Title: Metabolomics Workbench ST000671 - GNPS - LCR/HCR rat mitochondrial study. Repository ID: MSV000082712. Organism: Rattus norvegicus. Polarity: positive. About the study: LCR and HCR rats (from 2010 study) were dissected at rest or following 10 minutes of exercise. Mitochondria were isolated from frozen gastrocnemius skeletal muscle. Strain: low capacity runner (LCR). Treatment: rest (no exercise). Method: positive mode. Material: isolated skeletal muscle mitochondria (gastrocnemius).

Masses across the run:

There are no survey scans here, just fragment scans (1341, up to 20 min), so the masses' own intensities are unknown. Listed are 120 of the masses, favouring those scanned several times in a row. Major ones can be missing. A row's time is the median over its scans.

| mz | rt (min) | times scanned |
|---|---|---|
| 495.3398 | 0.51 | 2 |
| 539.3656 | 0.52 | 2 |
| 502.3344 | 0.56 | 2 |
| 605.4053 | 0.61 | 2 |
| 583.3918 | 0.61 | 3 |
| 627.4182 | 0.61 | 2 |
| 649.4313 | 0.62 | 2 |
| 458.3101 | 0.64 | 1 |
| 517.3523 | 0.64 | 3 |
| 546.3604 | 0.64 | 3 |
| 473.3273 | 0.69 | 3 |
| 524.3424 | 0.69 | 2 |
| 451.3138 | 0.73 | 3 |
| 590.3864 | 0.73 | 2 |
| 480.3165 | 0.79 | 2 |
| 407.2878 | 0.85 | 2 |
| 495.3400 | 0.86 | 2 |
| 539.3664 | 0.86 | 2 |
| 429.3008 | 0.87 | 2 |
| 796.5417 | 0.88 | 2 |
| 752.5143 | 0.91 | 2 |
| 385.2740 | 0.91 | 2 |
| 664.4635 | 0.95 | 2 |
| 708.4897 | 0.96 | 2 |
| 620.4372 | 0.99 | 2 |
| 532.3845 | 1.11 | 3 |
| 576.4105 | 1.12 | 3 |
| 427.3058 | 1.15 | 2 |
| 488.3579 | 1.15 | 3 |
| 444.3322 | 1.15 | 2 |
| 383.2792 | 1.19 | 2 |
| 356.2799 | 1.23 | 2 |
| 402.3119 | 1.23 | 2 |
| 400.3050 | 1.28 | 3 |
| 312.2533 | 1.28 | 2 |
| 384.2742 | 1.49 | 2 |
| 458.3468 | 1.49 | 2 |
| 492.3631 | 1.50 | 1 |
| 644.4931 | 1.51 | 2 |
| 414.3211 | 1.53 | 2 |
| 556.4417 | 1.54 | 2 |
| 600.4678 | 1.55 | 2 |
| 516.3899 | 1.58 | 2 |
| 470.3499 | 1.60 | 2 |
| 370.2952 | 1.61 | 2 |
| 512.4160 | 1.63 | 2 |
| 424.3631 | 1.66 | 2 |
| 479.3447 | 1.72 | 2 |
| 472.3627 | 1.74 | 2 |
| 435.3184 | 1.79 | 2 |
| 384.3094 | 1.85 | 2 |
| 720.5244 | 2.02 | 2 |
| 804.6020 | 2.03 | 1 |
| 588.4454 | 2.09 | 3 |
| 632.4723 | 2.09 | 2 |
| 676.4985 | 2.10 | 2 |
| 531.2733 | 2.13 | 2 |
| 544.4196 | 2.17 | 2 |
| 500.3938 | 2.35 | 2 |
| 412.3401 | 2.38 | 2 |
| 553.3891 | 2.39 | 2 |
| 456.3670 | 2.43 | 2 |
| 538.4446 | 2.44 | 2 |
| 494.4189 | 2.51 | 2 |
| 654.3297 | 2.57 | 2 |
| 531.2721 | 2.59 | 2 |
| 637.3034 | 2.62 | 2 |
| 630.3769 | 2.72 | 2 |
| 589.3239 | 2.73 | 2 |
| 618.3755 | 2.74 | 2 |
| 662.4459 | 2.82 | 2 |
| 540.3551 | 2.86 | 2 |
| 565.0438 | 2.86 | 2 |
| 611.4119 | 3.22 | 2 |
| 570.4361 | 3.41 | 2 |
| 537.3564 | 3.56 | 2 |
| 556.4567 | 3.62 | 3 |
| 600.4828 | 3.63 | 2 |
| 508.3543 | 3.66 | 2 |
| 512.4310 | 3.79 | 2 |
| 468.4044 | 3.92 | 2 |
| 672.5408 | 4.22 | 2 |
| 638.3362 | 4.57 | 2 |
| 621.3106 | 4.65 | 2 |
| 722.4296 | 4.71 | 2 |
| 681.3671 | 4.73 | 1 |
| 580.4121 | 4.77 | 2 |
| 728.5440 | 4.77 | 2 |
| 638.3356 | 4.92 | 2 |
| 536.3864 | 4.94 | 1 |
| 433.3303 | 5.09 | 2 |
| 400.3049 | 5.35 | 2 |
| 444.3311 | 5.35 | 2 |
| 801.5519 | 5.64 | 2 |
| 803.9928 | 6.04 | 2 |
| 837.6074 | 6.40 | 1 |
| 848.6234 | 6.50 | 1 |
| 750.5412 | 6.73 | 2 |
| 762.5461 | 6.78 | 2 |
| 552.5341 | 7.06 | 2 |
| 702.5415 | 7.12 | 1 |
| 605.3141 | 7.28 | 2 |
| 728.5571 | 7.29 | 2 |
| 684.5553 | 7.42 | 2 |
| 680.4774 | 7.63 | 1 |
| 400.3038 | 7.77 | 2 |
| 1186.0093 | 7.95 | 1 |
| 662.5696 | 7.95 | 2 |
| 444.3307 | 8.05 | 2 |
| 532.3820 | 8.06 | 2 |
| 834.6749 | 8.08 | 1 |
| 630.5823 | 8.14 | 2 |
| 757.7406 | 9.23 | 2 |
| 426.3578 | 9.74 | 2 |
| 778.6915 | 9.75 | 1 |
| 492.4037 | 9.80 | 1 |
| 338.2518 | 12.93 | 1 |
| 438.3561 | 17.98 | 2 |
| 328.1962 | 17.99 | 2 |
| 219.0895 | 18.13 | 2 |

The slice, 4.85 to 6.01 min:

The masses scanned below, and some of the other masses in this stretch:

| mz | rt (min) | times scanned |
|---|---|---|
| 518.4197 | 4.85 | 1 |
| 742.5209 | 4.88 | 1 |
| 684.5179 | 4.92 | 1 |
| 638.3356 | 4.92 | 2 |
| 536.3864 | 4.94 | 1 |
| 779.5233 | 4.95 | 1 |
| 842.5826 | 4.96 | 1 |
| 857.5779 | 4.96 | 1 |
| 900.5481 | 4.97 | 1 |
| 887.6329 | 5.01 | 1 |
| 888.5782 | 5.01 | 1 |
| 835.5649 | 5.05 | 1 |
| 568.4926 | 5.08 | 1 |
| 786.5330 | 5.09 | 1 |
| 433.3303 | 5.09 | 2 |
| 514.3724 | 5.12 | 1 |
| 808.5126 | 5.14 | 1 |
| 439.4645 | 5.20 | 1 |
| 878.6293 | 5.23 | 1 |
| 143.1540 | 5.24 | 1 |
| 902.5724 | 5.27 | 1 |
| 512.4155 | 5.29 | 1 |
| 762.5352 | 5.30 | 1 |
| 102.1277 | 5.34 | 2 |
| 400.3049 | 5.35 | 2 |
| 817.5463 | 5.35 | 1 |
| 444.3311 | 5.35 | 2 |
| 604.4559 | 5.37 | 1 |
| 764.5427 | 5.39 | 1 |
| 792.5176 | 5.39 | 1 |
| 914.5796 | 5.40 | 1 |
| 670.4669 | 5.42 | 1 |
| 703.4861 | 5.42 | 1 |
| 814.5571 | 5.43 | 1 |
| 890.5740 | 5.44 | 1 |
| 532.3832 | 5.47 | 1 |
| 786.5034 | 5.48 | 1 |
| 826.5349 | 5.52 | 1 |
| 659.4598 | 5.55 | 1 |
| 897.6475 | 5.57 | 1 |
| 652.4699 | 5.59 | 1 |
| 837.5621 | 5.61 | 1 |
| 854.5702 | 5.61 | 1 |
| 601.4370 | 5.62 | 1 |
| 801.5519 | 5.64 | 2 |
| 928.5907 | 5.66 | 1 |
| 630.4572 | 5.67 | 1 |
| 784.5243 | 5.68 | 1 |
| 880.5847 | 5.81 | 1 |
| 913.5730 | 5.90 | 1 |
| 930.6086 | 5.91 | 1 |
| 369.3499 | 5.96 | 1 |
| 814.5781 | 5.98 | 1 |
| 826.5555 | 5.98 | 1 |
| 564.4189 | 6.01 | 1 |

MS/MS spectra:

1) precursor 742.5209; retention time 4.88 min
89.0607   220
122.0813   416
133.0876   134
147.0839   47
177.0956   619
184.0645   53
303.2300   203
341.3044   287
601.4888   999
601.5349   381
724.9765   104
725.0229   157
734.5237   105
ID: By mass alone: 122.0813 C4H12NO3+, 89.0607 C4H9O2+. No formula scored well. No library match.

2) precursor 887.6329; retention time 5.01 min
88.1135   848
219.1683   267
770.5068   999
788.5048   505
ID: Best ion formula, uncertain: C54H88NaO8+. Another ion of the same compound would help confirm this.

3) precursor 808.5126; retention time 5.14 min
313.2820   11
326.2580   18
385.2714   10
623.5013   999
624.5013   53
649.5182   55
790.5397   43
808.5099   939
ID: [M+H]+ of PS 38:6, C44H74NO10P (rule-based lipid annotation). Only the total of carbons and double bonds is known.
Annotated peaks: 649.5182 = C43H69O4+ | 808.5099 = precursor

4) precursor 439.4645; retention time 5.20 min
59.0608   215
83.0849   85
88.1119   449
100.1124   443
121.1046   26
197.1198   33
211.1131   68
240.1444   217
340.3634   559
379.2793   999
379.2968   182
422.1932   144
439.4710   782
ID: By mass alone: 100.1124 C6H14N+, 88.1119 C5H14N+, 83.0849 C6H11+, 59.0608 C2H7N2+. No formula scored well. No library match.

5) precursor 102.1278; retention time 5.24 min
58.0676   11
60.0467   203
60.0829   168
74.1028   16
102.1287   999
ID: Best ion formula, uncertain: C6H16N+.

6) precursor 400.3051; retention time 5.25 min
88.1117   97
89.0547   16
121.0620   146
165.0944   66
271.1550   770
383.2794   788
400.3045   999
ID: Tentatively Triton X-45(n=4), CC(C)(C)CC(C)(C)c1ccc(OCCOCCOCCOCCO)cc1 or a related isomer (C22H38O5, [M+NH4]+). Estimated probability 0.52. Class: Benzene and substituted derivatives.
Annotated peaks: 271.1550 = C14H23O5+ | 383.2794 = C22H39O5+ (NH3 lost) | 400.3045 = precursor
Ranked candidates for C22H38O5 [M+NH4]+: Triton X-45(n=4), CC(C)(C)CC(C)(C)c1ccc(OCCOCCOCCOCCO)cc1, p=40% | CCCCCC(C)(C)c1ccc(OCCOCCOCCOCCO)cc1, p=3% | none of these, p=57%

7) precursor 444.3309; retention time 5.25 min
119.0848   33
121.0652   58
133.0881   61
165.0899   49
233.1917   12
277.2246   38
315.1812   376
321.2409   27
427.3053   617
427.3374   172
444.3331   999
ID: Likely CC(C)(C)CC(C)(C)c1ccc(OCCOCCOCCOCCOCCO)cc1 (C24H42O6, [M+NH4]+). Estimated probability 0.71. Class: Benzene and substituted derivatives. This scan alone may not settle the call.
Annotated peaks: 119.0848 = C9H11+ | 121.0652 = C8H9O+ | 315.1812 = C16H27O6+ from *c1ccc(OCCOCCOCCOCCOCCO)cc1 | 427.3053 = C24H43O6+ (NH3 lost) | 444.3331 = precursor
Ranked candidates for C24H42O6 [M+NH4]+: CC(C)(C)CC(C)(C)c1ccc(OCCOCCOCCOCCOCCO)cc1, p=71% | none of these, p=29%

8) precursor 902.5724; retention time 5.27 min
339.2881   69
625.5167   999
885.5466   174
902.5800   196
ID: C47H85NO13P+; most likely C47H81O13P as [M+NH4]+. No structure assigned. Estimated probability 1.00. Class: Glycerophospholipids.
Annotated peaks: 339.2881 = C21H39O3+ | 885.5466 = C47H82O13P+ (NH3 lost) | 902.5800 = precursor

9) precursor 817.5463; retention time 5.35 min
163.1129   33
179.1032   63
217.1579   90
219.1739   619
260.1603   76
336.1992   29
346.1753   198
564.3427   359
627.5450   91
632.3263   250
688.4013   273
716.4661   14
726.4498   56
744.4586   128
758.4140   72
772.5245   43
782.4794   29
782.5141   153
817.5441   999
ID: C48H73N4O7+; most likely C48H69N3O7 as [M+NH4]+. No structure assigned. Estimated probability 0.73. Class: Benzene and substituted derivatives.
Annotated peaks: 163.1129 = C11H15O+ | 179.1032 = C6H15N2O4+ | 217.1579 = C15H21O+ | 219.1739 = C15H23O+ | 260.1603 = C11H22N3O4+ | 346.1753 = C18H24N3O4+ | 564.3427 = C33H46N3O5+ | 744.4586 = C44H62N3O7+ (C4H11N lost) | 772.5245 = C47H70N3O6+ (CH3NO lost) | 782.5141 = C48H68N3O6+ (H2O + NH3 lost) | 817.5441 = precursor
Ranked candidates for C48H69N3O7 [M+NH4]+: CC(C)(C)c1cc(Cn2c(=O)n(Cc3cc(C(C)(C)C)c(O)c(C(C)(C)C)c3)c(=O)n(C(O)c3cc(C(C)(C)C)c(O)c(C(C)(C)C)c3)c2=O)cc(C(C)(C)C)c1O (in silico), p=12% | CC(C)(C)c1cc(Cn2c(=O)n(Cc3cc(C(C)(C)C)c(O)c(C(C)(C)C)c3)c(=O)n(Cc3cc(C(C)(C)C)c(O)c(C(C)(C)CO)c3)c2=O)cc(C(C)(C)C)c1O (in silico), p=4% | none of these, p=84%

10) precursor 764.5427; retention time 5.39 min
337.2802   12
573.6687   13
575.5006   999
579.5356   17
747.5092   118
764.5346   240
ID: Fragments are those of a phosphatidylglycerol (or its isomer BMP). Mass fits PG 34:2, C40H75O10P, as [M+NH4]+. Sum composition; the individual chains are not resolved.
Annotated peaks: 575.5006 = C37H67O4+

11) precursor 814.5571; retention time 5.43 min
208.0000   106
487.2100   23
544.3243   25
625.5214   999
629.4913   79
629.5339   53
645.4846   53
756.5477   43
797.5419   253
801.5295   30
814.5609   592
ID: Lipid: PG 38:5 (C44H77O10P, [M+NH4]+).
Annotated peaks: 208.0000 = C5H7NO6P+ | 625.5214 = C41H69O4+ | 629.5339 = C37H73O7+ | 814.5609 = precursor

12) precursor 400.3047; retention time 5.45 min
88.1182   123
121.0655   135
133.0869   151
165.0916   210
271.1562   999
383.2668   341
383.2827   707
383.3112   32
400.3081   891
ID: The ion is C22H42NO5+. This scan alone may not settle the call.

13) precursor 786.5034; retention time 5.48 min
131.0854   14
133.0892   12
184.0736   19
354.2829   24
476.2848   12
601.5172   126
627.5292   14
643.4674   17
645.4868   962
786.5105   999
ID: [M+H]+ of PE 40:9, C45H72NO8P (rule-based lipid annotation). Sum composition; the individual chains are not resolved.
Annotated peaks: 601.5172 = C39H69O4+ | 645.4868 = C43H65O4+ | 786.5105 = precursor

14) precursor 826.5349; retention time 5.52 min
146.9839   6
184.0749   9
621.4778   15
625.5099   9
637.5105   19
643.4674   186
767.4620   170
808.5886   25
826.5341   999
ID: C46H78NNaO8P+; most likely C46H78NO8P as [M+Na]+. No structure assigned. Estimated probability 0.99. Class: Glycerophospholipids.
Annotated peaks: 184.0749 = C12H10NO+ | 767.4620 = C43H69NaO8P+ (C3H9N lost) | 826.5341 = precursor

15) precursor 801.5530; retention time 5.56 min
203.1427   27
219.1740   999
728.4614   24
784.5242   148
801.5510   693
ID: [M+NH4]+ of C48H69N3O6; best candidate, uncertain: Irganox 3114, CC(C)(C)c1cc(Cn2c(=O)n(Cc3cc(C(C)(C)C)c(O)c(C(C)(C)C)c3)c(=O)n(Cc3cc(C(C)(C)C)c(O)c(C(C)(C)C)c3)c2=O)cc(C(C)(C)C)c1O. Estimated probability 0.65. Class: Benzene and substituted derivatives.
Annotated peaks: 219.1740 = C15H23O+ | 784.5242 = C48H70N3O6+ (NH3 lost) | 801.5510 = precursor
Ranked candidates for C48H69N3O6 [M+NH4]+: Irganox 3114, CC(C)(C)c1cc(Cn2c(=O)n(Cc3cc(C(C)(C)C)c(O)c(C(C)(C)C)c3)c(=O)n(Cc3cc(C(C)(C)C)c(O)c(C(C)(C)C)c3)c2=O)cc(C(C)(C)C)c1O, p=65% | none of these, p=35%

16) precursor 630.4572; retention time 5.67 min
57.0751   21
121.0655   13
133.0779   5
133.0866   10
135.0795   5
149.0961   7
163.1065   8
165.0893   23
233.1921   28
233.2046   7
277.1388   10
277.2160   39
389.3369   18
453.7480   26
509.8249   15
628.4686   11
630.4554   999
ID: By mass alone: 133.0866 C6H13O3+, 121.0655 C8H9O+. No formula scored well. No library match.

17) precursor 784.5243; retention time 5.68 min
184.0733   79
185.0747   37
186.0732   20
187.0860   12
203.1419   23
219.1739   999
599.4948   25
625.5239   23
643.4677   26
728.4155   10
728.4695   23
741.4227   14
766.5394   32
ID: Appears at about the same time as scan 15, and the two masses fit one molecule, C48H69N3O6, as [M+NH4]+ there and [M+H]+ here. [M+H]+ of C48H69N3O6; best candidate, uncertain: Irganox 3114, CC(C)(C)c1cc(Cn2c(=O)n(Cc3cc(C(C)(C)C)c(O)c(C(C)(C)C)c3)c(=O)n(Cc3cc(C(C)(C)C)c(O)c(C(C)(C)C)c3)c2=O)cc(C(C)(C)C)c1O. Estimated probability 0.59. Class: Benzene and substituted derivatives.
Annotated peaks: 219.1739 = C15H23O+
Ranked candidates for C48H69N3O6 [M+H]+: Irganox 3114, CC(C)(C)c1cc(Cn2c(=O)n(Cc3cc(C(C)(C)C)c(O)c(C(C)(C)C)c3)c(=O)n(Cc3cc(C(C)(C)C)c(O)c(C(C)(C)C)c3)c2=O)cc(C(C)(C)C)c1O, p=59% | CC(C)(C)c1cc(Cn2c(=O)n(Cc3cc(C(C)(C)C)c(O)c(C(C)(C)C)c3)c(=O)n(Cc3ccc(C(C)(C)C)c(O)c3C(C)(C)C)c2=O)cc(C(C)(C)C)c1O, p=3% | none of these, p=38%

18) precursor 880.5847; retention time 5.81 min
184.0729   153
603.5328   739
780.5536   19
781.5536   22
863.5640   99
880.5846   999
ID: The ion is C45H87NO13P+. Estimated probability 1.00. Class: Glycerophospholipids.
Annotated peaks: 184.0729 = C5H15NO4P+ | 603.5328 = C39H71O4+ | 863.5640 = C45H84O13P+ (NH3 lost) | 880.5846 = precursor

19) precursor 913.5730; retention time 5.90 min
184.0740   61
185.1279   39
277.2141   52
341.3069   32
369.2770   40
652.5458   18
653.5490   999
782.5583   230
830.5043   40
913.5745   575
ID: Lipid PI 40:5 (C49H85O13P, [M+H]+); chains and positions are not fixed. Estimated probability 0.93.

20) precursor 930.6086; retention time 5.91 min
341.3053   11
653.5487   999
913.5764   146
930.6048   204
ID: C49H89NO13P+; most likely C49H85O13P as [M+NH4]+. No structure assigned. Estimated probability 1.00. Class: Glycerophospholipids.
Annotated peaks: 913.5764 = C49H86O13P+ (NH3 lost) | 930.6048 = precursor

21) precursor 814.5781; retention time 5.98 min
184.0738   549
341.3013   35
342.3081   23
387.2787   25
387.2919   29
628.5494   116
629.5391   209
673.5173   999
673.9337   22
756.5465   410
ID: Tentatively the lipid PC O-40:8;O (C48H82NO8P, [M+H-H2O]+). Estimated probability 0.57.
Annotated peaks: 184.0738 = C5H15NO4P+ | 756.5465 = C46H77O6P+•

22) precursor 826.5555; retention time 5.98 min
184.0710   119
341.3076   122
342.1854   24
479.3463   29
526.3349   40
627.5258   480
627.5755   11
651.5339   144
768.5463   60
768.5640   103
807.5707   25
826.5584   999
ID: Best ion formula, uncertain: C45H81NO10P+. The call may need more than this one scan. Estimated probability 0.68.
Annotated peaks: 341.3076 = C24H39N+• | 342.1854 = C24H24NO+ | 826.5584 = precursor
Ranked candidates for C45H80NO10P [M+H]+: CCCCCC=CCC=CCC=CCC=CCCCC(=O)OC(COC(=O)CCCCCCCCCCCCCCCCC)COP(=O)(O)OCCNCC(=O)O, p=15% | none of these, p=85%

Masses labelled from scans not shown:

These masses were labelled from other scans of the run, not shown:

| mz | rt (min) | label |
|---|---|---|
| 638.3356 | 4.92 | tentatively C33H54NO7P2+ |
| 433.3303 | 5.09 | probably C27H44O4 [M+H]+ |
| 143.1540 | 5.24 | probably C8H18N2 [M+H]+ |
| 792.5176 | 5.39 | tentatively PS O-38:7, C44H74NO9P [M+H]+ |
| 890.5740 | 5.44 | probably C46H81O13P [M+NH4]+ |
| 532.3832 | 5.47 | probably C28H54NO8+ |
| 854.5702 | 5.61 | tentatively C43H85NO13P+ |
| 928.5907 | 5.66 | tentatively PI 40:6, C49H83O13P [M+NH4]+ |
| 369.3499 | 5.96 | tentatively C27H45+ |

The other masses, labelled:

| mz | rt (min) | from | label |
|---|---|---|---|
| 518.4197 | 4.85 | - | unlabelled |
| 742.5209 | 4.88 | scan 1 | unlabelled |
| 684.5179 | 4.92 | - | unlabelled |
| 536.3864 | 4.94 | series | probably an ethoxylated polymer, one of a series 44.026 Da apart in neutral mass |
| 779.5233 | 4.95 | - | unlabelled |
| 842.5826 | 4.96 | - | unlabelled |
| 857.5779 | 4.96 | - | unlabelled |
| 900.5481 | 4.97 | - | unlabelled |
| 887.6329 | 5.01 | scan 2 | tentatively C54H88NaO8+ |
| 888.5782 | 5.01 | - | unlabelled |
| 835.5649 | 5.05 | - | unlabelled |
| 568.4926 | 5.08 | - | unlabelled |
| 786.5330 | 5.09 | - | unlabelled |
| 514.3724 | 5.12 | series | probably an ethoxylated polymer, one of a series 44.026 Da apart in neutral mass |
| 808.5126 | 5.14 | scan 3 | PS 38:6, C44H74NO10P [M+H]+ |
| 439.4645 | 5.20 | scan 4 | unlabelled |
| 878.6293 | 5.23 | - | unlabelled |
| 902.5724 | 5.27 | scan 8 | probably C47H81O13P [M+NH4]+ |
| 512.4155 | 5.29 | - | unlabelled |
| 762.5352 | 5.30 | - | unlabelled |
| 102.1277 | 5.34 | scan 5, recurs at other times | tentatively C6H16N+ (perhaps background, or a peak's tail) |
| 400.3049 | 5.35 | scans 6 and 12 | tentatively Triton X-45(n=4) or an isomer, C22H38O5 [M+NH4]+, usually a lab contaminant |
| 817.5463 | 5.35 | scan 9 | probably C48H69N3O7 [M+NH4]+ |
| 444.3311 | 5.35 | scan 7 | likely CC(C)(C)CC(C)(C)c1ccc(OCCOCCOCCOCCOCCO)cc1, C24H42O6 [M+NH4]+, usually a lab contaminant |
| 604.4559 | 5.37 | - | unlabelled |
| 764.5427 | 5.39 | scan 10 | PG 34:2 or its isomer BMP, C40H75O10P [M+NH4]+ |
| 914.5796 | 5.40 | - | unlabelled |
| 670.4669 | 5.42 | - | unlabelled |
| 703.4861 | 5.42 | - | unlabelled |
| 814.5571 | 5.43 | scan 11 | PG 38:5 or its isomer BMP, C44H77O10P [M+NH4]+ |
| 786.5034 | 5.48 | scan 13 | PE 40:9, C45H72NO8P [M+H]+ |
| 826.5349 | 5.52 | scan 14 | probably C46H78NO8P [M+Na]+ |
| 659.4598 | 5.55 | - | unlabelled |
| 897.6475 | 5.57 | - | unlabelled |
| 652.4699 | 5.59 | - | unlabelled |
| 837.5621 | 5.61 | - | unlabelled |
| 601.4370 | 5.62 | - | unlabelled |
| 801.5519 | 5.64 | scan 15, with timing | probably [M+NH4]+ of the molecule that gives 784.5243 (tentatively Irganox 3114), usually a lab contaminant |
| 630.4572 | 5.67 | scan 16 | unlabelled |
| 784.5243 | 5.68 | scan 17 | tentatively Irganox 3114, C48H69N3O6 [M+H]+, usually a lab contaminant |
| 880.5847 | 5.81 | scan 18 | C45H87NO13P+ |
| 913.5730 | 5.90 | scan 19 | PI 40:5, C49H85O13P [M+H]+ |
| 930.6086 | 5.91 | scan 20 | probably C49H85O13P [M+NH4]+ |
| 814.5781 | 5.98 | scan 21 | tentatively PC O-40:8;O, C48H82NO8P [M+H-H2O]+ |
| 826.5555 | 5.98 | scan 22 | tentatively C45H81NO10P+ |
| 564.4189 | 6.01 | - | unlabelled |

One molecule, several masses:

- At 5.68 min, 2 masses probably come from one molecule, tentatively Irganox 3114 (C48H69N3O6), usually a lab contaminant: 784.5243 [M+H]+ and 801.5519 [M+NH4]+.